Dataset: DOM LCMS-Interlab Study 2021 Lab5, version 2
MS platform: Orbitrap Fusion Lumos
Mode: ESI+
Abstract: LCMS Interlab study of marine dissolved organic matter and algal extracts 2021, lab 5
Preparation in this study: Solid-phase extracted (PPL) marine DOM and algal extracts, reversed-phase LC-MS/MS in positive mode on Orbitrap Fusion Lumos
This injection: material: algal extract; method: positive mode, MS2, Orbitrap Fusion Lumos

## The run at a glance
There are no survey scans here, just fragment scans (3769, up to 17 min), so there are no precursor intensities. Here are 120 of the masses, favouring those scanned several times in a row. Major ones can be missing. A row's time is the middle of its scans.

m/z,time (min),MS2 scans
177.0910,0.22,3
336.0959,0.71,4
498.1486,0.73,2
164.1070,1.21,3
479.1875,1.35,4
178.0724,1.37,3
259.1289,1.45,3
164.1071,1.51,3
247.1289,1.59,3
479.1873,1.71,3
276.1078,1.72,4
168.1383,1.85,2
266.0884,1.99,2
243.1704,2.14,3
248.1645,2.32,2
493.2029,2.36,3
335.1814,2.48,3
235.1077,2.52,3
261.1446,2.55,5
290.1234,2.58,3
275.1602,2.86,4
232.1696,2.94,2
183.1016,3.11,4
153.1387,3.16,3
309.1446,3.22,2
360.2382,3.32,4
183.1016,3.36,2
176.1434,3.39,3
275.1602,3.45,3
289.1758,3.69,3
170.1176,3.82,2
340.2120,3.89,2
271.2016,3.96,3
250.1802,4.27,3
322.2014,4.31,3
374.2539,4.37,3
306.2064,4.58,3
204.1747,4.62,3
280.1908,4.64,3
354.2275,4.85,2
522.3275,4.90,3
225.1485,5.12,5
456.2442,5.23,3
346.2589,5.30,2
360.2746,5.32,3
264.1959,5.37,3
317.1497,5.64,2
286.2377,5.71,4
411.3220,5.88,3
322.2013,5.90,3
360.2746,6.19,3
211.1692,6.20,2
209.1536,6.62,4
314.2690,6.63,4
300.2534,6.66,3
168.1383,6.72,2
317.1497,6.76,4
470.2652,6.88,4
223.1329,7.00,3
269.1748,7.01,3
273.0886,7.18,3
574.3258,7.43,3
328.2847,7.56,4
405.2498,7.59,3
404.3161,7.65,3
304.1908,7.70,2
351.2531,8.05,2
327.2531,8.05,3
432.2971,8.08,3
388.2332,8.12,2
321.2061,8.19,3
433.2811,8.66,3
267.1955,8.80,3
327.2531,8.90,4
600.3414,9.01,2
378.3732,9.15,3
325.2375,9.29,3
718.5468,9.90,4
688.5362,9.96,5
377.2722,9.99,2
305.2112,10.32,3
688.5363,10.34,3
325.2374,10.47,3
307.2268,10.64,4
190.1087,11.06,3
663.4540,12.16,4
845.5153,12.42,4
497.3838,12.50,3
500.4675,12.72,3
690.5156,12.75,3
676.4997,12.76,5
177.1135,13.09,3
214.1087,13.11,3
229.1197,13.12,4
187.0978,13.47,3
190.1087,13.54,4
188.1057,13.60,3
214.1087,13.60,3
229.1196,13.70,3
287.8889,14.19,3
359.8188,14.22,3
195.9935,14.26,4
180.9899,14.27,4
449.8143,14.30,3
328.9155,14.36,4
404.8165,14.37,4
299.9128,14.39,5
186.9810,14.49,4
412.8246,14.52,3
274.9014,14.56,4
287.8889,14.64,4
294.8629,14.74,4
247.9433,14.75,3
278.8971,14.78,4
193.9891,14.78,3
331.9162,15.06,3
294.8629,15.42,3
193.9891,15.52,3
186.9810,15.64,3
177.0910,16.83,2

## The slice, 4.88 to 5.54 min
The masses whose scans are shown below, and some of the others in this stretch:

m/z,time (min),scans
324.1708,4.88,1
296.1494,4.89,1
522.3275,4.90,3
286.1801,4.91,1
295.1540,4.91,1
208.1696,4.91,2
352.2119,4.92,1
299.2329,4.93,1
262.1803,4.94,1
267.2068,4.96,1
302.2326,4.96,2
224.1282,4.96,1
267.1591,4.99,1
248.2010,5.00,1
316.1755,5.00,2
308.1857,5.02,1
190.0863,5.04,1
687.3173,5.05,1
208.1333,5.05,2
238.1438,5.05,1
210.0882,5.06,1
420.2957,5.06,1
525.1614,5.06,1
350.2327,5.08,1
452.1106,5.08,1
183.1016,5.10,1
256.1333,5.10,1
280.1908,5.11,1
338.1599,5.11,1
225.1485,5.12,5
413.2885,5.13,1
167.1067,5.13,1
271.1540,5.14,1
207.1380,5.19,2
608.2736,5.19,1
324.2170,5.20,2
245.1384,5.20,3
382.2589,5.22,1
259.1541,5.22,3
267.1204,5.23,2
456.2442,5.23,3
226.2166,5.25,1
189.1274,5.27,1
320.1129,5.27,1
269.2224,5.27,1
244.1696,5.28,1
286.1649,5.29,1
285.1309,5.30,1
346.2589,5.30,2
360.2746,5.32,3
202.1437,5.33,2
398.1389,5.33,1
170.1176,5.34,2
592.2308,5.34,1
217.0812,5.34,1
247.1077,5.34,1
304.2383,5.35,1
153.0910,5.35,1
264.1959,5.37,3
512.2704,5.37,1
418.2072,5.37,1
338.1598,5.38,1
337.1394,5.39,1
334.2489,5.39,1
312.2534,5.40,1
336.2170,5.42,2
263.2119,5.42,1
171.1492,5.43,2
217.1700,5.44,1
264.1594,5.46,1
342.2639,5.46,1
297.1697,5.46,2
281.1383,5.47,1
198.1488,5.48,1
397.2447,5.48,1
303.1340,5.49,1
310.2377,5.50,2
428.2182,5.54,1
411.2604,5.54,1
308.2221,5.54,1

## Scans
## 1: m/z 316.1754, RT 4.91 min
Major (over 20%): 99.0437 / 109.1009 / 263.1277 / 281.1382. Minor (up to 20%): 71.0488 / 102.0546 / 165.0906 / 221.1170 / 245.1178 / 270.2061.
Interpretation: Likely formula C15H22O6 ([M+NH4]+, ion C15H26NO6+). Estimated probability 0.90.
Fragment ions:
- m/z 71.0488 C4H7O+
- m/z 99.0437 C5H7O2+
- m/z 109.1009 C8H13+
- m/z 165.0906 C10H13O2+
- m/z 221.1170 C13H17O3+
- m/z 263.1277 C15H19O4+
- m/z 281.1382 C15H21O5+

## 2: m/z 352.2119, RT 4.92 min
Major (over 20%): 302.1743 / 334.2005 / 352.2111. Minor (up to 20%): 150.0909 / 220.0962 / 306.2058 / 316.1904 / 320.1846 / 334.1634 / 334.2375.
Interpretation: Likely formula C19H29NO5 ([M+H]+, ion C19H30NO5+). Estimated probability 0.91.
Fragment ions:
- m/z 150.0909 C9H12NO+
- m/z 220.0962 C12H14NO3+
- m/z 302.1743 C18H24NO3+
- m/z 306.2058 C18H28NO3+
- m/z 316.1904 C19H26NO3+
- m/z 320.1846 C18H26NO4+
- m/z 334.2005 C19H28NO4+
- m/z 352.2111 C19H30NO5+ (precursor)

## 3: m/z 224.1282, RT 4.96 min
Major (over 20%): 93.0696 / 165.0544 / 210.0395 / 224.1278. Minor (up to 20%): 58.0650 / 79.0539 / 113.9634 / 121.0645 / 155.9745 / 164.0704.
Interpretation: Composition C12H18NO3+; not identified further. Estimated probability 1.00.
Fragment ions:
- m/z 58.0650 C3H8N+
- m/z 79.0539 C6H7+
- m/z 93.0696 C7H9+
- m/z 121.0645 C8H9O+
- m/z 164.0704 C9H10NO2+
- m/z 165.0544 C9H9O3+
- m/z 224.1278 C12H18NO3+ (precursor)

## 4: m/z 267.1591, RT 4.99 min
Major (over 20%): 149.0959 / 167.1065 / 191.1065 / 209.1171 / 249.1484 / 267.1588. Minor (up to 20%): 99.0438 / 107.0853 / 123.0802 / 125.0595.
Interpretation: Composition C15H23O4+; not identified further. Estimated probability 1.00.
Fragment ions:
- m/z 99.0438 C5H7O2+
- m/z 107.0853 C8H11+
- m/z 123.0802 C8H11O+
- m/z 125.0595 C7H9O2+
- m/z 149.0959 C10H13O+
- m/z 167.1065 C10H15O2+
- m/z 191.1065 C12H15O2+
- m/z 209.1171 C12H17O3+
- m/z 249.1484 C15H21O3+
- m/z 267.1588 C15H23O4+ (precursor)

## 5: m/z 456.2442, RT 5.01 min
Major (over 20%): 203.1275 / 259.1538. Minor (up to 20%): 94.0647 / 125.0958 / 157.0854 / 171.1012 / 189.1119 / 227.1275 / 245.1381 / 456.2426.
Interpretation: Likely formula C19H34O11 ([M+NH4]+, ion C19H38NO11+). Estimated probability 0.99. Likely class: Glycerolipids.
Fragment ions:
- m/z 125.0958 C8H13O+
- m/z 157.0854 C8H13O3+
- m/z 171.1012 C9H15O3+
- m/z 189.1119 C9H17O4+
- m/z 203.1275 C10H19O4+
- m/z 227.1275 C12H19O4+
- m/z 245.1381 C12H21O5+
- m/z 259.1538 C13H23O5+
- m/z 456.2426 C19H38NO11+ (precursor)

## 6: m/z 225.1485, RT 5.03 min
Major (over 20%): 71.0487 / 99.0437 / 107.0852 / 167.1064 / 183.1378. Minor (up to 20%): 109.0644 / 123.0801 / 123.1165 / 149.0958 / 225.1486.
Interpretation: Composition C13H21O3+; not identified further. Estimated probability 1.00.
Fragment ions:
- m/z 71.0487 C4H7O+
- m/z 99.0437 C5H7O2+
- m/z 107.0852 C8H11+
- m/z 109.0644 C7H9O+
- m/z 123.0801 C8H11O+
- m/z 123.1165 C9H15+
- m/z 149.0958 C10H13O+
- m/z 167.1064 C10H15O2+
- m/z 183.1378 C11H19O2+
- m/z 225.1486 C13H21O3+ (precursor)

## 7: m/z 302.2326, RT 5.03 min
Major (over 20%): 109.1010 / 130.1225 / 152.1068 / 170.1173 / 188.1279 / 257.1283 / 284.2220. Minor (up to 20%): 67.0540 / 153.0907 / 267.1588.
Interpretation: Likely formula C16H31NO4 ([M+H]+, ion C16H32NO4+). Estimated probability 0.89.
Fragment ions:
- m/z 67.0540 C5H7+
- m/z 109.1010 C8H13+
- m/z 130.1225 C7H16NO+
- m/z 152.1068 C9H14NO+
- m/z 153.0907 C9H13O2+
- m/z 170.1173 C9H16NO2+
- m/z 188.1279 C9H18NO3+
- m/z 284.2220 C16H30NO3+

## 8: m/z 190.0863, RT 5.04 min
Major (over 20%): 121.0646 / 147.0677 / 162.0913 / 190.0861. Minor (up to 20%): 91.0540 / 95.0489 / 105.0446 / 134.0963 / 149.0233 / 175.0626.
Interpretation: Composition C11H12NO2+; not identified further. Estimated probability 1.00.
Fragment ions:
- m/z 91.0540 C7H7+
- m/z 95.0489 C6H7O+
- m/z 121.0646 C8H9O+
- m/z 134.0963 C9H12N+
- m/z 147.0677 C9H9NO+•
- m/z 162.0913 C10H12NO+
- m/z 175.0626 C10H9NO2+•
- m/z 190.0861 C11H12NO2+ (precursor)

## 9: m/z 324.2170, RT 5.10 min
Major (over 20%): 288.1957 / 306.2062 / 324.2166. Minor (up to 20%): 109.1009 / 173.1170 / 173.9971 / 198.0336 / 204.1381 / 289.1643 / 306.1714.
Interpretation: Likely formula C18H29NO4 ([M+H]+, ion C18H30NO4+). Estimated probability 0.94.
Fragment ions:
- m/z 173.1170 C9H17O3+
- m/z 288.1957 C18H26NO2+
- m/z 306.2062 C18H28NO3+
- m/z 324.2166 C18H30NO4+ (precursor)

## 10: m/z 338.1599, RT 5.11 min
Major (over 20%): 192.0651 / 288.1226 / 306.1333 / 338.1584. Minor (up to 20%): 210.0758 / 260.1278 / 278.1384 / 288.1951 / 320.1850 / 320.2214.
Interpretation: Likely formula C17H23NO6 ([M+H]+, ion C17H24NO6+). Estimated probability 0.85.
Fragment ions:
- m/z 192.0651 C10H10NO3+
- m/z 210.0758 C10H12NO4+
- m/z 260.1278 C15H18NO3+
- m/z 278.1384 C15H20NO4+
- m/z 288.1226 C16H18NO4+
- m/z 306.1333 C16H20NO5+
- m/z 338.1584 C17H24NO6+ (precursor)

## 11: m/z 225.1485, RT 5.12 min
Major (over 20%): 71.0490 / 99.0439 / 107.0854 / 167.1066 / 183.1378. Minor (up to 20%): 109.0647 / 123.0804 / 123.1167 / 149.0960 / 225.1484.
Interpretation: Composition C13H21O3+; not identified further. Estimated probability 1.00.
Fragment ions:
- m/z 71.0490 C4H7O+
- m/z 99.0439 C5H7O2+
- m/z 107.0854 C8H11+
- m/z 109.0647 C7H9O+
- m/z 123.0804 C8H11O+
- m/z 123.1167 C9H15+
- m/z 149.0960 C10H13O+
- m/z 167.1066 C10H15O2+
- m/z 183.1378 C11H19O2+
- m/z 225.1484 C13H21O3+ (precursor)

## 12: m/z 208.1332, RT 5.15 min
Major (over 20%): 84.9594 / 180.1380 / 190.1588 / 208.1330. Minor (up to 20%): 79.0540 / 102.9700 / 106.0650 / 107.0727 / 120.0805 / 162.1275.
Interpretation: Composition C12H18NO2+; not identified further. Estimated probability 0.99. Likely class: Pyridines and derivatives.
Fragment ions:
- m/z 79.0540 C6H7+
- m/z 106.0650 C7H8N+
- m/z 120.0805 C8H10N+
- m/z 162.1275 C11H16N+
- m/z 180.1380 C11H18NO+
- m/z 208.1330 C12H18NO2+ (precursor)

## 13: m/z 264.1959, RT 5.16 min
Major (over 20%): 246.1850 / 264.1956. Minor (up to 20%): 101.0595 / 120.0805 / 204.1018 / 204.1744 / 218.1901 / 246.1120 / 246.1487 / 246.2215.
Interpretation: Likely formula C16H25NO2 ([M+H]+, ion C16H26NO2+). Estimated probability 0.81.
Fragment ions:
- m/z 101.0595 C5H9O2+
- m/z 120.0805 C8H10N+
- m/z 204.1744 C14H22N+
- m/z 218.1901 C15H24N+
- m/z 246.1850 C16H24NO+
- m/z 264.1956 C16H26NO2+ (precursor)

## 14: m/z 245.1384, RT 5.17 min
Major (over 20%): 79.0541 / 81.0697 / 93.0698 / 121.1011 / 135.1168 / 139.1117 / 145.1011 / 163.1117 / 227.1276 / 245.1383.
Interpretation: Likely formula C12H20O5 ([M+H]+, ion C12H21O5+). Estimated probability 0.94.
Fragment ions:
- m/z 79.0541 C6H7+
- m/z 81.0697 C6H9+
- m/z 93.0698 C7H9+
- m/z 121.1011 C9H13+
- m/z 135.1168 C10H15+
- m/z 139.1117 C9H15O+
- m/z 145.1011 C11H13+
- m/z 163.1117 C11H15O+
- m/z 227.1276 C12H19O4+
- m/z 245.1383 C12H21O5+ (precursor)
Structure candidates for C12H20O5 [M+H]+, most likely first:
- Pandangolide 1a, CC1CCCCCC(O)C(=O)C(O)CC(=O)O1, p=5%
- 6-[5-(carboxymethyl)oxolan-2-yl]hexanoic acid, O=C(O)CCCCCC1CCC(CC(=O)O)O1, p=5%
- O=C(O)CCCCCCCC1OC(=O)CC1O, p=3%
- not listed, p=87%

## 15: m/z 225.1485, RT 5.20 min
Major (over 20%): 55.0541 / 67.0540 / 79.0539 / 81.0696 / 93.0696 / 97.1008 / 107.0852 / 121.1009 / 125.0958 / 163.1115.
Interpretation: Composition C13H21O3+; not identified further. Estimated probability 1.00.
Fragment ions:
- m/z 55.0541 C4H7+
- m/z 67.0540 C5H7+
- m/z 79.0539 C6H7+
- m/z 81.0696 C6H9+
- m/z 93.0696 C7H9+
- m/z 97.1008 C7H13+
- m/z 107.0852 C8H11+
- m/z 121.1009 C9H13+
- m/z 125.0958 C8H13O+
- m/z 163.1115 C11H15O+

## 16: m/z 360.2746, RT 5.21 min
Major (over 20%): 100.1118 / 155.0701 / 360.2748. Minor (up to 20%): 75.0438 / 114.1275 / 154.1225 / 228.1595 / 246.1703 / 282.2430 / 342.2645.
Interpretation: Likely formula C19H37NO5 ([M+H]+, ion C19H38NO5+). Estimated probability 0.74.
Fragment ions:
- m/z 100.1118 C6H14N+
- m/z 114.1275 C7H16N+
- m/z 154.1225 C9H16NO+
- m/z 155.0701 C8H11O3+
- m/z 228.1595 C12H22NO3+
- m/z 246.1703 C12H24NO4+
- m/z 282.2430 C17H32NO2+
- m/z 360.2748 C19H38NO5+ (precursor)

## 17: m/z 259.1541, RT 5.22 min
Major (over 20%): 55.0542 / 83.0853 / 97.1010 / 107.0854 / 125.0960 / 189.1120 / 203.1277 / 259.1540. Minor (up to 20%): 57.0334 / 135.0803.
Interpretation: Composition C13H23O5+; not identified further. Estimated probability 1.00. Likely class: Fatty Acyls.
Fragment ions:
- m/z 55.0542 C4H7+
- m/z 57.0334 C3H5O+
- m/z 83.0853 C6H11+
- m/z 97.1010 C7H13+
- m/z 107.0854 C8H11+
- m/z 125.0960 C8H13O+
- m/z 135.0803 C9H11O+
- m/z 189.1120 C9H17O4+
- m/z 203.1277 C10H19O4+
- m/z 259.1540 C13H23O5+ (precursor)

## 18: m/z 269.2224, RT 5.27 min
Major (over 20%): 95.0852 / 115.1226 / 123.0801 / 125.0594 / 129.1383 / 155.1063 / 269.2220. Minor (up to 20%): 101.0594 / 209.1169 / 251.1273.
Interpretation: The ion is best explained as C15H29N2O2+.
Fragment ions:
- m/z 95.0852 C7H11+
- m/z 101.0594 C5H9O2+
- m/z 115.1226 C6H15N2+
- m/z 123.0801 C8H11O+
- m/z 125.0594 C7H9O2+
- m/z 129.1383 C7H17N2+
- m/z 155.1063 C9H15O2+
- m/z 269.2220 C15H29N2O2+ (precursor)

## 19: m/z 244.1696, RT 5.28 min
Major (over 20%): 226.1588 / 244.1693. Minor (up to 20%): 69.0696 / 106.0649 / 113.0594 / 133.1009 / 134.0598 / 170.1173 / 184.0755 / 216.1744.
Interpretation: Likely formula C16H21NO ([M+H]+, ion C16H22NO+). Estimated probability 0.85.
Fragment ions:
- m/z 69.0696 C5H9+
- m/z 106.0649 C7H8N+
- m/z 133.1009 C10H13+
- m/z 134.0598 C8H8NO+
- m/z 216.1744 C15H22N+
- m/z 226.1588 C16H20N+
- m/z 244.1693 C16H22NO+ (precursor)
Structure candidates for C16H21NO [M+H]+, most likely first:
- 3-anilino-1,7,7-trimethylbicyclo[2.2.1]heptan-2-one, CC12CCC(C(Nc3ccccc3)C1=O)C2(C)C, p=36%
- not listed, p=64%

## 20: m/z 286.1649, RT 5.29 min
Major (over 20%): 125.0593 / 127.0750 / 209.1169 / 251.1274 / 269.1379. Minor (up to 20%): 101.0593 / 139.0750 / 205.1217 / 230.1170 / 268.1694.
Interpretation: Composition C14H24NO5+; not identified further. Estimated probability 1.00.
Fragment ions:
- m/z 101.0593 C5H9O2+
- m/z 125.0593 C7H9O2+
- m/z 127.0750 C7H11O2+
- m/z 139.0750 C8H11O2+
- m/z 205.1217 C13H17O2+
- m/z 209.1169 C12H17O3+
- m/z 251.1274 C14H19O4+
- m/z 269.1379 C14H21O5+

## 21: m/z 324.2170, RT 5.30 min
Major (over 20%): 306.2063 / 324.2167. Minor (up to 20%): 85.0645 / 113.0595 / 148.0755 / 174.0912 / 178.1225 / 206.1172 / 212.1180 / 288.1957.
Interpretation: Likely formula C18H29NO4 ([M+H]+, ion C18H30NO4+). Estimated probability 0.96.
Fragment ions:
- m/z 113.0595 C6H9O2+
- m/z 288.1957 C18H26NO2+
- m/z 306.2063 C18H28NO3+
- m/z 324.2167 C18H30NO4+ (precursor)

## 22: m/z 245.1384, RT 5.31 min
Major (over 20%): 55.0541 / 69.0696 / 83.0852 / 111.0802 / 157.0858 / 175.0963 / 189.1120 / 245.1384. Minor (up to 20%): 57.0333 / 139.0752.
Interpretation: Likely formula C12H20O5 ([M+H]+, ion C12H21O5+). Estimated probability 0.83.
Fragment ions:
- m/z 55.0541 C4H7+
- m/z 57.0333 C3H5O+
- m/z 69.0696 C5H9+
- m/z 83.0852 C6H11+
- m/z 111.0802 C7H11O+
- m/z 139.0752 C8H11O2+
- m/z 157.0858 C8H13O3+
- m/z 175.0963 C8H15O4+
- m/z 189.1120 C9H17O4+
- m/z 245.1384 C12H21O5+ (precursor)

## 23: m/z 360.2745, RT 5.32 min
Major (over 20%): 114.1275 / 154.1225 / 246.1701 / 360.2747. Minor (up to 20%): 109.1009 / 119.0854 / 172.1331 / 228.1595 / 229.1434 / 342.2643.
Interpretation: Likely formula C19H37NO5 ([M+H]+, ion C19H38NO5+). Estimated probability 0.83.
Fragment ions:
- m/z 109.1009 C8H13+
- m/z 114.1275 C7H16N+
- m/z 154.1225 C9H16NO+
- m/z 172.1331 C9H18NO2+
- m/z 228.1595 C12H22NO3+
- m/z 229.1434 C12H21O4+
- m/z 246.1701 C12H24NO4+
- m/z 360.2747 C19H38NO5+ (precursor)

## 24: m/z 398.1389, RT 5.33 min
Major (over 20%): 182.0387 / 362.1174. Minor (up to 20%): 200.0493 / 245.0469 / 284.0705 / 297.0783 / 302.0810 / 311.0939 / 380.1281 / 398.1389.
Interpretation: Level 4: C25H20NO4+.
Fragment ions:
- m/z 284.0705 C19H10NO2+
- m/z 302.0810 C19H12NO3+
- m/z 362.1174 C25H16NO2+
- m/z 380.1281 C25H18NO3+
- m/z 398.1389 C25H20NO4+ (precursor)

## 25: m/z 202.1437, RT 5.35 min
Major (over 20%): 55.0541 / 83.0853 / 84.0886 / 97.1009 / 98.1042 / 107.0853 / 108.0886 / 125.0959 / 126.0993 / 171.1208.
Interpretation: Composition C10H20NO3+; not identified further. Estimated probability 0.91.
Fragment ions:
- m/z 55.0541 C4H7+
- m/z 83.0853 C6H11+
- m/z 97.1009 C7H13+
- m/z 107.0853 C8H11+
- m/z 125.0959 C8H13O+

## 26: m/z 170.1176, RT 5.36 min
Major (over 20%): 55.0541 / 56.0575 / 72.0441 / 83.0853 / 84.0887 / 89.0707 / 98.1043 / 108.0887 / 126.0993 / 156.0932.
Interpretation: Composition C9H16NO2+; not identified further. May be an in-source fragment. Estimated probability 0.94.
Fragment ions:
- m/z 55.0541 C4H7+
- m/z 72.0441 C3H6NO+
- m/z 83.0853 C6H11+

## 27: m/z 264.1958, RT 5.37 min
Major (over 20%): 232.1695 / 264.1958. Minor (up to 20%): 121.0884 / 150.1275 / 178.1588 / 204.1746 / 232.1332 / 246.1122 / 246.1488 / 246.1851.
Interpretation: Composition C16H26NO2+; not identified further. Estimated probability 0.99.
Fragment ions:
- m/z 150.1275 C10H16N+
- m/z 178.1588 C12H20N+
- m/z 204.1746 C14H22N+
- m/z 232.1695 C15H22NO+
- m/z 246.1851 C16H24NO+
- m/z 264.1958 C16H26NO2+ (precursor)

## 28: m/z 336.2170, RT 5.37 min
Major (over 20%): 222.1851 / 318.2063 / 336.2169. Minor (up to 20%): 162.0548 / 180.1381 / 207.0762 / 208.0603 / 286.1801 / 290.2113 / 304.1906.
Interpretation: Likely formula C19H29NO4 ([M+H]+, ion C19H30NO4+). Estimated probability 0.72.
Fragment ions:
- m/z 162.0548 C9H8NO2+
- m/z 180.1381 C11H18NO+
- m/z 208.0603 C10H10NO4+
- m/z 222.1851 C14H24NO+
- m/z 286.1801 C18H24NO2+
- m/z 290.2113 C18H28NO2+
- m/z 304.1906 C18H26NO3+
- m/z 318.2063 C19H28NO3+
- m/z 336.2169 C19H30NO4+ (precursor)

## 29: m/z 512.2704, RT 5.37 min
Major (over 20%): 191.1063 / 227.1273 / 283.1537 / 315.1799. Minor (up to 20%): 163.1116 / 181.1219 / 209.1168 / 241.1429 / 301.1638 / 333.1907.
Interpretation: Likely formula C22H38O12 ([M+NH4]+, ion C22H42NO12+). Estimated probability 0.99.
Fragment ions:
- m/z 163.1116 C11H15O+
- m/z 181.1219 C11H17O2+
- m/z 191.1063 C12H15O2+
- m/z 209.1168 C12H17O3+
- m/z 227.1273 C12H19O4+
- m/z 241.1429 C13H21O4+
- m/z 301.1638 C15H25O6+
- m/z 315.1799 C16H27O6+
- m/z 333.1907 C16H29O7+

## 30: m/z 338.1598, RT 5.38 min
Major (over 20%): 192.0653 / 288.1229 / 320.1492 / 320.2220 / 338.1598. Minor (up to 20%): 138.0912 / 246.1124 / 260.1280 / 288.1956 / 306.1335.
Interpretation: Likely formula C17H23NO6 ([M+H]+, ion C17H24NO6+). Estimated probability 0.93.
Fragment ions:
- m/z 138.0912 C8H12NO+
- m/z 192.0653 C10H10NO3+
- m/z 246.1124 C14H16NO3+
- m/z 260.1280 C15H18NO3+
- m/z 288.1229 C16H18NO4+
- m/z 306.1335 C16H20NO5+
- m/z 320.1492 C17H22NO5+
- m/z 338.1598 C17H24NO6+ (precursor)

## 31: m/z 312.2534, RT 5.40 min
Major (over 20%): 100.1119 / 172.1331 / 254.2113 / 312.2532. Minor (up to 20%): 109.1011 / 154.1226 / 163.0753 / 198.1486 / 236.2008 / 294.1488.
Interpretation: Composition C18H34NO3+; not identified further. Estimated probability 0.98.
Fragment ions:
- m/z 100.1119 C6H14N+
- m/z 109.1011 C8H13+
- m/z 154.1226 C9H16NO+
- m/z 163.0753 C10H11O2+
- m/z 172.1331 C9H18NO2+
- m/z 198.1486 C11H20NO2+
- m/z 236.2008 C15H26NO+
- m/z 254.2113 C15H28NO2+
- m/z 312.2532 C18H34NO3+ (precursor)

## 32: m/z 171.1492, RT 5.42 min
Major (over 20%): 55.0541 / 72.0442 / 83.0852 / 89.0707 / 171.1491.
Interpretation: Likely formula C9H18N2O ([M+H]+, ion C9H19N2O+). Estimated probability 0.90.
Fragment ions:
- m/z 55.0541 C4H7+
- m/z 72.0442 C3H6NO+
- m/z 83.0852 C6H11+
- m/z 89.0707 C3H9N2O+
- m/z 171.1491 C9H19N2O+ (precursor)
Structure candidates for C9H18N2O [M+H]+, most likely first:
- 3-Cyclohexyl-1,1-dimethylurea, CN(C)C(=O)NC1CCCCC1, p=28%
- not listed, p=72%

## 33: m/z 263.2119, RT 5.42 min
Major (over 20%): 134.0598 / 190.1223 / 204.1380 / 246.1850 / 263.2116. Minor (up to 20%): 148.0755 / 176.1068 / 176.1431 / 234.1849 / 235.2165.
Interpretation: Composition C16H27N2O+; not identified further. Estimated probability 0.94.
Fragment ions:
- m/z 134.0598 C8H8NO+
- m/z 148.0755 C9H10NO+
- m/z 176.1068 C11H14NO+
- m/z 176.1431 C12H18N+
- m/z 190.1223 C12H16NO+
- m/z 204.1380 C13H18NO+
- m/z 234.1849 C15H24NO+
- m/z 235.2165 C15H27N2+
- m/z 246.1850 C16H24NO+
- m/z 263.2116 C16H27N2O+ (precursor)

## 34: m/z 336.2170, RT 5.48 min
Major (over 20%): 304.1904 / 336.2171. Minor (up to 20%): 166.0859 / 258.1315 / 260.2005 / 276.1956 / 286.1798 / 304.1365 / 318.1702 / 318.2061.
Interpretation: Composition C19H30NO4+; not identified further. Estimated probability 1.00.
Fragment ions:
- m/z 166.0859 C9H12NO2+
- m/z 260.2005 C17H26NO+
- m/z 276.1956 C17H26NO2+
- m/z 286.1798 C18H24NO2+
- m/z 304.1904 C18H26NO3+
- m/z 318.2061 C19H28NO3+
- m/z 336.2171 C19H30NO4+ (precursor)

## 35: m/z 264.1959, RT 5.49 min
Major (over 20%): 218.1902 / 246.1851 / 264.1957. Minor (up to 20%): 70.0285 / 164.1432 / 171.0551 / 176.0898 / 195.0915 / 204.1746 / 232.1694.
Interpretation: Likely formula C16H25NO2 ([M+H]+, ion C16H26NO2+). Estimated probability 0.82.
Fragment ions:
- m/z 70.0285 C3H4NO+
- m/z 164.1432 C11H18N+
- m/z 204.1746 C14H22N+
- m/z 218.1902 C15H24N+
- m/z 232.1694 C15H22NO+
- m/z 246.1851 C16H24NO+
- m/z 264.1957 C16H26NO2+ (precursor)
Structure candidates for C16H25NO2 [M+H]+, most likely first:
- Lycodoline, CC1CC2CC(=O)C3CCCN4CCCC2(O)C34C1, p=15%
- Fawcettimine, CC1CC2CC(=O)C3CCCN4CCCC23C4(O)C1, p=11%
- CC1CCC2(O)N3CCCC4C(=O)CC1C42CCC3, p=4%
- CC1CC2CC3OC24C(O)CCN2CCCC3C24C1, p=3%
- not listed, p=67%

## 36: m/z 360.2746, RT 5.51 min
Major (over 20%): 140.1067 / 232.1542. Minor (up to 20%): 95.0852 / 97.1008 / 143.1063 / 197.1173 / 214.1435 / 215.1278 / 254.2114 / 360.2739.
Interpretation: Likely formula C19H37NO5 ([M+H]+, ion C19H38NO5+). Estimated probability 0.75.
Fragment ions:
- m/z 95.0852 C7H11+
- m/z 97.1008 C7H13+
- m/z 140.1067 C8H14NO+
- m/z 143.1063 C8H15O2+
- m/z 197.1173 C11H17O3+
- m/z 214.1435 C11H20NO3+
- m/z 215.1278 C11H19O4+
- m/z 232.1542 C11H22NO4+
- m/z 254.2114 C15H28NO2+
- m/z 360.2739 C19H38NO5+ (precursor)

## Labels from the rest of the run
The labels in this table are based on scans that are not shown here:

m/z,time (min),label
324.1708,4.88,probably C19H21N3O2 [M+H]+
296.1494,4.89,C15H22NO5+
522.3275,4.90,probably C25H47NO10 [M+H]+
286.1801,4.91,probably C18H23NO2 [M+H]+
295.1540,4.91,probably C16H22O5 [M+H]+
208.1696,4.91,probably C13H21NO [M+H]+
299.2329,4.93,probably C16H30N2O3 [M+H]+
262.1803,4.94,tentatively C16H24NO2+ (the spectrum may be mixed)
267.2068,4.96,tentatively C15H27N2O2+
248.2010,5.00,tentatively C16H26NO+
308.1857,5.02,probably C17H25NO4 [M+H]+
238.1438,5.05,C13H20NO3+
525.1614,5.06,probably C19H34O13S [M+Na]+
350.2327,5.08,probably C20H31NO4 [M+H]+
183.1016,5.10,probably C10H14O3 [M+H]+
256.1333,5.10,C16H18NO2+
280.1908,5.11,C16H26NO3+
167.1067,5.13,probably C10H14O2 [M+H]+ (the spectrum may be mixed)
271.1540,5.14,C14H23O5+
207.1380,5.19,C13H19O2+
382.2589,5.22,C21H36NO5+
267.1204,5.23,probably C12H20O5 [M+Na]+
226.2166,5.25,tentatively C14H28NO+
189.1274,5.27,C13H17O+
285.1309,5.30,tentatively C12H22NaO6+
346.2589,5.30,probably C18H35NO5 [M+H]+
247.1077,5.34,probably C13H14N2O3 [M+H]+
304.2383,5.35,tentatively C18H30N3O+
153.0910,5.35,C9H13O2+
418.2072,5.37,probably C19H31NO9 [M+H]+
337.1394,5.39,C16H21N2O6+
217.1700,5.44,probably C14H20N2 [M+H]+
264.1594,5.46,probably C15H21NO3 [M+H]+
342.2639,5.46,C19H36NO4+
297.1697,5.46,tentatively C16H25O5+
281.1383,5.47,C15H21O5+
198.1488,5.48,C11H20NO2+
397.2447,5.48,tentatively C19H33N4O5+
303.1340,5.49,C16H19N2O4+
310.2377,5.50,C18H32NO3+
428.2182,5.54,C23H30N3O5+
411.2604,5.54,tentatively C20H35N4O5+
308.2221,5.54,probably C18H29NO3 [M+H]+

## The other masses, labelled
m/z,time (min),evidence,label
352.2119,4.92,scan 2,probably C19H29NO5 [M+H]+
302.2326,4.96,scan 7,probably C16H31NO4 [M+H]+
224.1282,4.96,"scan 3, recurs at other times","C12H18NO3+ (perhaps background, or a peak's tail)"
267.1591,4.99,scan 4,C15H23O4+
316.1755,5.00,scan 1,probably C15H22O6 [M+NH4]+
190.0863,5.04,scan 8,C11H12NO2+
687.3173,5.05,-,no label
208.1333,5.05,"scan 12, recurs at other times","C12H18NO2+ (perhaps background, or a peak's tail)"
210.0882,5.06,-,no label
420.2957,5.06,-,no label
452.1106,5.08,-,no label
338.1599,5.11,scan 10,probably C17H23NO6 [M+H]+
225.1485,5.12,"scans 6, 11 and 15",C13H21O3+
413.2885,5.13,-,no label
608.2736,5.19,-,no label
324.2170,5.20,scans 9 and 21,probably C18H29NO4 [M+H]+
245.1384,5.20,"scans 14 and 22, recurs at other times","probably C12H20O5 [M+H]+ (perhaps background, or a peak's tail)"
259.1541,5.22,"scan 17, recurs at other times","C13H23O5+ (perhaps background, or a peak's tail)"
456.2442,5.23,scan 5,probably C19H34O11 [M+NH4]+
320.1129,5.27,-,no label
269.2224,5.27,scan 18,C15H29N2O2+
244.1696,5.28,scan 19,probably C16H21NO [M+H]+
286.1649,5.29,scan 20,C14H24NO5+
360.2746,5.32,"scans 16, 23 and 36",probably C19H37NO5 [M+H]+
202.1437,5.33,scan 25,C10H20NO3+
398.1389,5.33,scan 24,C25H20NO4+
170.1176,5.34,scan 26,C9H16NO2+
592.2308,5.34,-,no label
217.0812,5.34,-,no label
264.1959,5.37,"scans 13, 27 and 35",probably C16H25NO2 [M+H]+
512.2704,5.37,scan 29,probably C22H38O12 [M+NH4]+
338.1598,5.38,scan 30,probably C17H23NO6 [M+H]+
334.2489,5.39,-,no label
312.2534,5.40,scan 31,C18H34NO3+
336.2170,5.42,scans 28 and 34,probably C19H29NO4 [M+H]+
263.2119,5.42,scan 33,C16H27N2O+
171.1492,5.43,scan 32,probably C9H18N2O [M+H]+